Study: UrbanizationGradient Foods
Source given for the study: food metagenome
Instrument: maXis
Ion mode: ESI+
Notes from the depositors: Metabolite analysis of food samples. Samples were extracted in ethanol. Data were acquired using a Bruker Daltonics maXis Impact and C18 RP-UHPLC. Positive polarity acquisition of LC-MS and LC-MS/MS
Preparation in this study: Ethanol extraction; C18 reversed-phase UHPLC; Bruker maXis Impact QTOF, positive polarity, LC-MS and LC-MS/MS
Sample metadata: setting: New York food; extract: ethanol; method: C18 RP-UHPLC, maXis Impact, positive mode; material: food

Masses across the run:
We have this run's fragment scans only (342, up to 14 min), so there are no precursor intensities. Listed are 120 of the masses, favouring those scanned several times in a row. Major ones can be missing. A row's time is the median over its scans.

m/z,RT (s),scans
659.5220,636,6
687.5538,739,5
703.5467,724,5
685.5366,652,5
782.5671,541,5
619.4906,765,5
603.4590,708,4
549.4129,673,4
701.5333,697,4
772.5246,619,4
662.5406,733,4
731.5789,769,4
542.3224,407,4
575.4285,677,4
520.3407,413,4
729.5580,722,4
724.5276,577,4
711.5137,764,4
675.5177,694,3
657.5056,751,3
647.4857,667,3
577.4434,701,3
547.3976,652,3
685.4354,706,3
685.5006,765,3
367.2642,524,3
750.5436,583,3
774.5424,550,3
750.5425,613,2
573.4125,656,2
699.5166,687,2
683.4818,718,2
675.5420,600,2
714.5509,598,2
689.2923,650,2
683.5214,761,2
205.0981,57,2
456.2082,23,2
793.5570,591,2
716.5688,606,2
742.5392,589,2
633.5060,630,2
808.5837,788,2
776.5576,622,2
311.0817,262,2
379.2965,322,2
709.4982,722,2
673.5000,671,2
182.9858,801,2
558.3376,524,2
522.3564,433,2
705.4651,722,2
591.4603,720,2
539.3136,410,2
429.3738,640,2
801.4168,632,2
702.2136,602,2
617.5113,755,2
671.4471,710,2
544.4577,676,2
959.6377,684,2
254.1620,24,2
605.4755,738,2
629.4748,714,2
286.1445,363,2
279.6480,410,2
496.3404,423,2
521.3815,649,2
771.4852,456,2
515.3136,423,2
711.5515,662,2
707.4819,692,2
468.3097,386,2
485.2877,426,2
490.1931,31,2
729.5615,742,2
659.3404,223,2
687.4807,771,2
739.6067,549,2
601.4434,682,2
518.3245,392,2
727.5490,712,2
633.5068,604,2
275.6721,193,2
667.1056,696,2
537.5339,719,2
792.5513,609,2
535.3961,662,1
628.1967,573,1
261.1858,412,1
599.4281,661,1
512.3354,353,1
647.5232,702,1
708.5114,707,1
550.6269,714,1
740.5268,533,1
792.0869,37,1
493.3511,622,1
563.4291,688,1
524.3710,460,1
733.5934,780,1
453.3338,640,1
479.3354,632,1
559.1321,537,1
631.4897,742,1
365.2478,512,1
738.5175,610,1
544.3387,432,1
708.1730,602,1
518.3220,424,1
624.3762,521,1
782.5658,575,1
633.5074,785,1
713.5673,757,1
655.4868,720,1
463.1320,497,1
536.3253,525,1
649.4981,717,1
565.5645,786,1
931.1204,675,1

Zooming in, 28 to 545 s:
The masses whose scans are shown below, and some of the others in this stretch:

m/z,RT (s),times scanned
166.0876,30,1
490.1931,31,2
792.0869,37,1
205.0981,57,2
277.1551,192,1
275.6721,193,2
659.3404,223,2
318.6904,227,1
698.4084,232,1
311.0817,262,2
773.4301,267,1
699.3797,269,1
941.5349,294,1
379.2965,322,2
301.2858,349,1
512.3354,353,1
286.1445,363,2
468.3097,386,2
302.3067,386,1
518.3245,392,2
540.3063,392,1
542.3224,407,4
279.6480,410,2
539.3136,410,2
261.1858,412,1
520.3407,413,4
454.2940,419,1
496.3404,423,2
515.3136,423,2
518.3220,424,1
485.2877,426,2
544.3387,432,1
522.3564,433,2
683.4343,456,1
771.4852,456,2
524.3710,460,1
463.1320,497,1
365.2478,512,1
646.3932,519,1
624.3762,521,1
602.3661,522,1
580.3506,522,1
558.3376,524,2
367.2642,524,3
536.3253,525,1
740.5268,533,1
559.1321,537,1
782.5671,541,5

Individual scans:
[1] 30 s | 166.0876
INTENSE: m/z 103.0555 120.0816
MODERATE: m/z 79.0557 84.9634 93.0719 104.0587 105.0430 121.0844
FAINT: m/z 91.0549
Level 2: Phenylalanine | C9H11NO2 | [M+H]+ | NC(Cc1ccccc1)C(=O)O.
Annotated peaks: m/z 120.0816 C8H10N+ phenylalanine immonium; m/z 103.0555 C8H7+; m/z 91.0549 C7H7+ benzyl/tropylium; m/z 79.0557 C6H7+ from *c1ccccc1

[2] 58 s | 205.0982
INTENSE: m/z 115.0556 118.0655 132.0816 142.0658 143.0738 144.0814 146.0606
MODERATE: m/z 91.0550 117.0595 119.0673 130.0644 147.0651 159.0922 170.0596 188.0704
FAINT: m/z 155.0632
Level 2: Tryptophan | C11H12N2O2 | [M+H]+ | NC(Cc1c[nH]c2ccccc12)C(=O)O.
Annotated peaks: m/z 159.0922 C10H11N2+ tryptophan immonium; m/z 146.0606 C9H8NO+; m/z 144.0814 C10H10N+; m/z 143.0738 C10H9N+•; m/z 142.0658 C10H8N+; m/z 132.0816 C9H10N+ from *Cc1c[nH]c2ccccc12; m/z 118.0655 C8H8N+ from *c1c[nH]c2ccccc12; m/z 115.0556 C9H7+; m/z 91.0550 C7H7+

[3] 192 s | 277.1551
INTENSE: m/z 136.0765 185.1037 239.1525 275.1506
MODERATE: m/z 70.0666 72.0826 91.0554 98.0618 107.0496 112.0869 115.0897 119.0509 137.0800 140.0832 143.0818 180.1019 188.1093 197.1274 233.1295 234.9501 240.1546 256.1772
C15H21N2O3+; most likely C15H20N2O3 as [M+H]+. No structure assigned.

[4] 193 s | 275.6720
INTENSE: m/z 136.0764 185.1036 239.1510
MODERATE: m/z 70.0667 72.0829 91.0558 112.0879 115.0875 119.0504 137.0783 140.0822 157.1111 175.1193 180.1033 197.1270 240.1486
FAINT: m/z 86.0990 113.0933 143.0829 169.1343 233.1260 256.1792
Unassigned.

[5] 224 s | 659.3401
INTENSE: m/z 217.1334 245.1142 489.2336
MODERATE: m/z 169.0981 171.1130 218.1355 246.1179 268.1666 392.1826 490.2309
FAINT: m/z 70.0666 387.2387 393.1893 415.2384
Likely CC(NC(=O)C(N)C(C)C)C(=O)N1CCCC1C(=O)NC(Cc1ccccc1)C(=O)N1CCCC1C(=O)NC(CCC(=O)O)C(=O)O or a close isomer (C32H46N6O9, [M+H]+). Confidence 0.79. Class: Carboxylic acids and derivatives.
Annotated peaks: m/z 490.2309 C23H32N5O7+; m/z 268.1666 C13H22N3O3+; m/z 245.1142 C10H17N2O5+; m/z 171.1130 C8H15N2O2+; m/z 169.0981 C8H13N2O2+

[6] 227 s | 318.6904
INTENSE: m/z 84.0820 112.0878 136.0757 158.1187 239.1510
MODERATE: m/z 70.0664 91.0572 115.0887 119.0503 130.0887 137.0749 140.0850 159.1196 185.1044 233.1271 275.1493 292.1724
By mass alone: 84.0820 C5H10N+, 70.0664 C4H8N+. Commonly read as 84.0820 (lysine or pipecolate immonium), 70.0664 (proline immonium), though other structures fit.

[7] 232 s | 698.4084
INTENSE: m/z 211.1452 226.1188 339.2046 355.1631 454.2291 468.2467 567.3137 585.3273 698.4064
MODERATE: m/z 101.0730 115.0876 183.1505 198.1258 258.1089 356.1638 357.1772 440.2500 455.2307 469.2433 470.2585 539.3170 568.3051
By mass alone: 115.0876 C5H11N2O+.

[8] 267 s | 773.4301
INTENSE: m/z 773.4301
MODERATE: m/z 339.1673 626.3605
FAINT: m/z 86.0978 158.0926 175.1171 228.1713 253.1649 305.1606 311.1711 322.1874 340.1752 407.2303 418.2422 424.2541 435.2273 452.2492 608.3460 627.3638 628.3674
C36H57N10O9+; most likely C36H56N10O9 as [M+H]+. No structure assigned. Confidence 0.73.
Annotated peaks: m/z 773.4301 C36H57N10O9+ (precursor); m/z 228.1713 C11H22N3O2+; m/z 158.0926 C6H12N3O2+; m/z 86.0978 C5H12N+

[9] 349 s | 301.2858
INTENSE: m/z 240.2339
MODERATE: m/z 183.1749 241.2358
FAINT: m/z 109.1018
Likely lauramidopropyl dimethylamine oxide, CCCCCCCCCCCC(=O)NCCC[N+](C)(C)[O-] or a close isomer (C17H36N2O2, [M+H]+). Confidence 0.76. Class: Fatty Acyls.
Annotated peaks: m/z 240.2339 C15H30NO+; m/z 183.1749 C12H23O+; m/z 109.1018 C8H13+

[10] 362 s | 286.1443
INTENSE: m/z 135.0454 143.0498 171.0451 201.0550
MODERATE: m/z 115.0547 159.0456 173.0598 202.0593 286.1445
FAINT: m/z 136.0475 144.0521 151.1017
[M+H]+, C17H19NO3, O=C(C=CC=Cc1ccc2c(c1)OCO2)N1CCCCC1, Piperine [level 2]. (Alkaloids and derivatives).
Annotated peaks: m/z 286.1445 C17H20NO3+ (precursor); m/z 201.0550 C12H9O3+ from *C(=O)C=CC=Cc1ccc2c(c1)OCO2; m/z 173.0598 C11H9O2+ from *C=CC=Cc1ccc2c(c1)OCO2; m/z 171.0451 C11H7O2+; m/z 159.0456 C10H7O2+; m/z 143.0498 C10H7O+; m/z 135.0454 C8H7O2+; m/z 115.0547 C9H7+

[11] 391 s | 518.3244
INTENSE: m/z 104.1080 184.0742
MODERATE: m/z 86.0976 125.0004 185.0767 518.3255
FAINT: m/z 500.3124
LPC 18:3, C26H48NO7P, [M+H]+; lysophosphatidylcholine by its class-specific fragments.
Annotated peaks: m/z 518.3255 C26H49NO7P+ (precursor); m/z 184.0742 C5H15NO4P+; m/z 125.0004 C2H6O4P+; m/z 104.1080 C5H14NO+; m/z 86.0976 C5H12N+

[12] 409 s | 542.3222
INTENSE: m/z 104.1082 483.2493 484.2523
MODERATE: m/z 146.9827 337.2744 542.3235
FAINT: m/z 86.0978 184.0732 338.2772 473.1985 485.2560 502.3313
C26H50NNaO7P+; most likely C26H50NO7P as [M+Na]+. No structure assigned. Confidence 0.99.
Annotated peaks: m/z 483.2493 C23H41NaO7P+; m/z 146.9827 C2H5NaO4P+; m/z 104.1082 C5H14NO+

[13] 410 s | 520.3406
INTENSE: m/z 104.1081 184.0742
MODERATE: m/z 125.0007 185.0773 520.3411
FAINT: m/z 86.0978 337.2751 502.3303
[M+H]+ of LPC 18:2, C26H50NO7P (rule-based lipid annotation).
Annotated peaks: m/z 520.3411 C26H51NO7P+ (precursor); m/z 184.0742 C5H15NO4P+; m/z 125.0007 C2H6O4P+; m/z 104.1081 C5H14NO+; m/z 86.0978 C5H12N+

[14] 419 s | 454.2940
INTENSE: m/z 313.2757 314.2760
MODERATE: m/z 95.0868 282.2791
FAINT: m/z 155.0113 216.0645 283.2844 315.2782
[M+H]+ of LPE 16:0, C21H44NO7P (rule-based lipid annotation).
Annotated peaks: m/z 313.2757 C19H37O3+; m/z 282.2791 C18H36NO+; m/z 216.0645 C5H15NO6P+; m/z 155.0113 C3H8O5P+; m/z 95.0868 C7H11+

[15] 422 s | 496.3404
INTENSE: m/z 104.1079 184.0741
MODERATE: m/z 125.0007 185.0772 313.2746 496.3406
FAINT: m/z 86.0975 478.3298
Fragments are those of a lysophosphatidylcholine. Mass fits LPC 16:0, C24H50NO7P, as [M+H]+. Branching and the place of the chain on the backbone are not determined.
Annotated peaks: m/z 496.3406 C24H51NO7P+ (precursor); m/z 478.3298 C24H49NO6P+; m/z 313.2746 C19H37O3+; m/z 184.0741 C5H15NO4P+; m/z 125.0007 C2H6O4P+; m/z 104.1079 C5H14NO+

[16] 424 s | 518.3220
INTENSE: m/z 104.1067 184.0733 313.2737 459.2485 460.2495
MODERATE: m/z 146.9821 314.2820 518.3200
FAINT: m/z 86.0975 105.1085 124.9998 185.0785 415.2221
Appears at about the same time as scan 15, and the two masses fit one molecule, C24H50NO7P, as [M+H]+ there and [M+Na]+ here. C24H50NO7P, [M+Na]+: LPC 16:0 or an isomer (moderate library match). (lysophosphatidylcholine).
Annotated peaks: m/z 518.3200 C24H50NNaO7P+ (precursor); m/z 459.2485 C21H41NaO7P+; m/z 415.2221 C19H37NaO6P+; m/z 313.2737 C19H37O3+; m/z 146.9821 C2H5NaO4P+; m/z 104.1067 C5H14NO+; m/z 86.0975 C5H12N+

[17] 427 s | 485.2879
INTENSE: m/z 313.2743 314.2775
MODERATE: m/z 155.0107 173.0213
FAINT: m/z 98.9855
[M+H]+ of LPG 16:0, C22H45O9P; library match, given at the level the spectrum supports.
Annotated peaks: m/z 313.2743 C19H37O3+; m/z 173.0213 C3H10O6P+; m/z 155.0107 C3H8O5P+

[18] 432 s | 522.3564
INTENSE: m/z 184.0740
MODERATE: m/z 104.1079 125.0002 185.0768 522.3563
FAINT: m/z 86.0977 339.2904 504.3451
lysophosphatidylcholine; LPC 18:1; C26H52NO7P; [M+H]+.
Annotated peaks: m/z 522.3563 C26H53NO7P+ (precursor); m/z 504.3451 C26H51NO6P+; m/z 339.2904 C21H39O3+; m/z 184.0740 C5H15NO4P+; m/z 125.0002 C2H6O4P+; m/z 104.1079 C5H14NO+

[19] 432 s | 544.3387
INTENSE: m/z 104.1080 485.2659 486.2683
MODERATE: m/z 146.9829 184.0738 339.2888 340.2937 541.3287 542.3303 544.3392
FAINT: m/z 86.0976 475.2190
Elutes with scan 18, and the two masses fit one molecule, C26H52NO7P, as [M+H]+ there and [M+Na]+ here. So this ion is probably C26H52NNaO7P+.
Annotated peaks: m/z 544.3392 C26H52NNaO7P+ (precursor); m/z 485.2659 C23H43NaO7P+; m/z 339.2888 C19H40NaO3+; m/z 146.9829 C2H5NaO4P+; m/z 104.1080 C5H14NO+; m/z 86.0976 C5H12N+

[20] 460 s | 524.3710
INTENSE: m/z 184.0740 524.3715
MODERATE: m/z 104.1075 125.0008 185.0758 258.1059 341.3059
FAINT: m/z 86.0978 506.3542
Fragments are those of a lysophosphatidylcholine. Mass fits LPC 18:0, C26H54NO7P, as [M+H]+.
Annotated peaks: m/z 524.3715 C26H55NO7P+ (precursor); m/z 341.3059 C21H41O3+; m/z 184.0740 C5H15NO4P+; m/z 125.0008 C2H6O4P+; m/z 104.1075 C5H14NO+; m/z 86.0978 C5H12N+

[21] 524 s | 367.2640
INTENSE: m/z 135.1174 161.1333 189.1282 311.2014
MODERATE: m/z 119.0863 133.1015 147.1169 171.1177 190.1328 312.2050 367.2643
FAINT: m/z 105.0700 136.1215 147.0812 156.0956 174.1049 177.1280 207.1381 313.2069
Composition C25H35O2+; not identified further. Confidence 0.92.
Annotated peaks: m/z 367.2643 C25H35O2+ (precursor); m/z 311.2014 C21H27O2+; m/z 189.1282 C13H17O+; m/z 171.1177 C13H15+; m/z 161.1333 C12H17+; m/z 147.1169 C11H15+; m/z 147.0812 C10H11O+; m/z 135.1174 C10H15+; m/z 133.1015 C10H13+; m/z 119.0863 C9H11+

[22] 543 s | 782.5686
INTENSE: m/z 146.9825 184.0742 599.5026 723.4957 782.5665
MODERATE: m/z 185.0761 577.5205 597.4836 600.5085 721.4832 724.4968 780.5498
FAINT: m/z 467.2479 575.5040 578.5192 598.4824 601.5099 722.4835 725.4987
Best ion formula, uncertain: C42H82NNaO8P+. Confidence 0.64.
Annotated peaks: m/z 782.5665 C42H82NNaO8P+ (precursor); m/z 724.4968 C38H72NNaO8P+; m/z 723.4957 C39H73NaO8P+; m/z 146.9825 C2H5NaO4P+

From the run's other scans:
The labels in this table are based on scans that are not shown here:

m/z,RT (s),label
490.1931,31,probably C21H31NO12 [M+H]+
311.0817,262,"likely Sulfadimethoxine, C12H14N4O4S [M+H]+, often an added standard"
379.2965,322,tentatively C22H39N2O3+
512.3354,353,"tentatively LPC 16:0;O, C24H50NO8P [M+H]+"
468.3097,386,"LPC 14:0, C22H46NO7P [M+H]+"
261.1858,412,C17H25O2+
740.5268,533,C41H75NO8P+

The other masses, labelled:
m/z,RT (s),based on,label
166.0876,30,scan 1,"putatively Phenylalanine, C9H11NO2 [M+H]+"
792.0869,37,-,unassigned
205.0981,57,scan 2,"putatively Tryptophan, C11H12N2O2 [M+H]+"
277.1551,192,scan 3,probably C15H20N2O3 [M+H]+
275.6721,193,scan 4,unassigned
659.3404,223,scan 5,"likely CC(NC(=O)C(N)C(C)C)C(=O)N1CCCC1C(=O)NC(Cc1ccccc1)C(=O)N1CCCC1C(=O)NC(CCC(=O)O)C(=O)O or an isomer, C32H46N6O9 [M+H]+"
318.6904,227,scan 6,unassigned
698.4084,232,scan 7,unassigned
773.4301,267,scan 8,probably C36H56N10O9 [M+H]+
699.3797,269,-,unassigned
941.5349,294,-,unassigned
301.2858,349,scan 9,"likely lauramidopropyl dimethylamine oxide or an isomer, C17H36N2O2 [M+H]+, usually a lab contaminant"
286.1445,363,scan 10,"putatively Piperine, C17H19NO3 [M+H]+"
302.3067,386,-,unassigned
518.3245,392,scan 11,"LPC 18:3, C26H48NO7P [M+H]+"
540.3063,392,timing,probably [M+Na]+ of the molecule that gives 518.3245 (LPC 18:3)
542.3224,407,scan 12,probably C26H50NO7P [M+Na]+
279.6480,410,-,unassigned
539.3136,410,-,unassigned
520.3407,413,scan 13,"LPC 18:2, C26H50NO7P [M+H]+"
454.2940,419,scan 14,"LPE 16:0, C21H44NO7P [M+H]+"
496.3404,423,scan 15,"LPC 16:0, C24H50NO7P [M+H]+"
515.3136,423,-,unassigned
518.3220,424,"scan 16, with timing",probably [M+Na]+ of the molecule that gives 496.3404 (LPC 16:0)
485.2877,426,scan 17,"putatively LPG 16:0, C22H45O9P [M+H]+"
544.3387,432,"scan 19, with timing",probably [M+Na]+ of the molecule that gives 522.3564 (LPC 18:1)
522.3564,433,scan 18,"LPC 18:1, C26H52NO7P [M+H]+"
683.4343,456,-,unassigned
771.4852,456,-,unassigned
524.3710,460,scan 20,"LPC 18:0, C26H54NO7P [M+H]+"
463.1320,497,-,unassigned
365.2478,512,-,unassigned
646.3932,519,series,"likely a PEG-type polymer or detergent, in a series 44.026 Da apart in neutral mass"
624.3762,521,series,"likely a PEG-type polymer or detergent, in a series 44.026 Da apart in neutral mass"
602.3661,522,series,"likely a PEG-type polymer or detergent, in a series 44.026 Da apart in neutral mass"
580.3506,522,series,"likely a PEG-type polymer or detergent, in a series 44.026 Da apart in neutral mass"
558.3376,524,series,"likely a PEG-type polymer or detergent, in a series 44.026 Da apart in neutral mass"
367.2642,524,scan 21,C25H35O2+
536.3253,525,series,"likely a PEG-type polymer or detergent, in a series 44.026 Da apart in neutral mass"
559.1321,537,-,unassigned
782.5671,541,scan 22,tentatively C42H82NNaO8P+

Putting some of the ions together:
- At 392 s, 2 masses probably come from one molecule, LPC 18:3 (C26H48NO7P): 518.3245 [M+H]+ and 540.3063 [M+Na]+.
- At 423 s, 2 masses probably come from one molecule, LPC 16:0 (C24H50NO7P): 496.3404 [M+H]+ and 518.3220 [M+Na]+.
- At 433 s, 2 masses probably come from one molecule, LPC 18:1 (C26H52NO7P): 522.3564 [M+H]+ and 544.3387 [M+Na]+.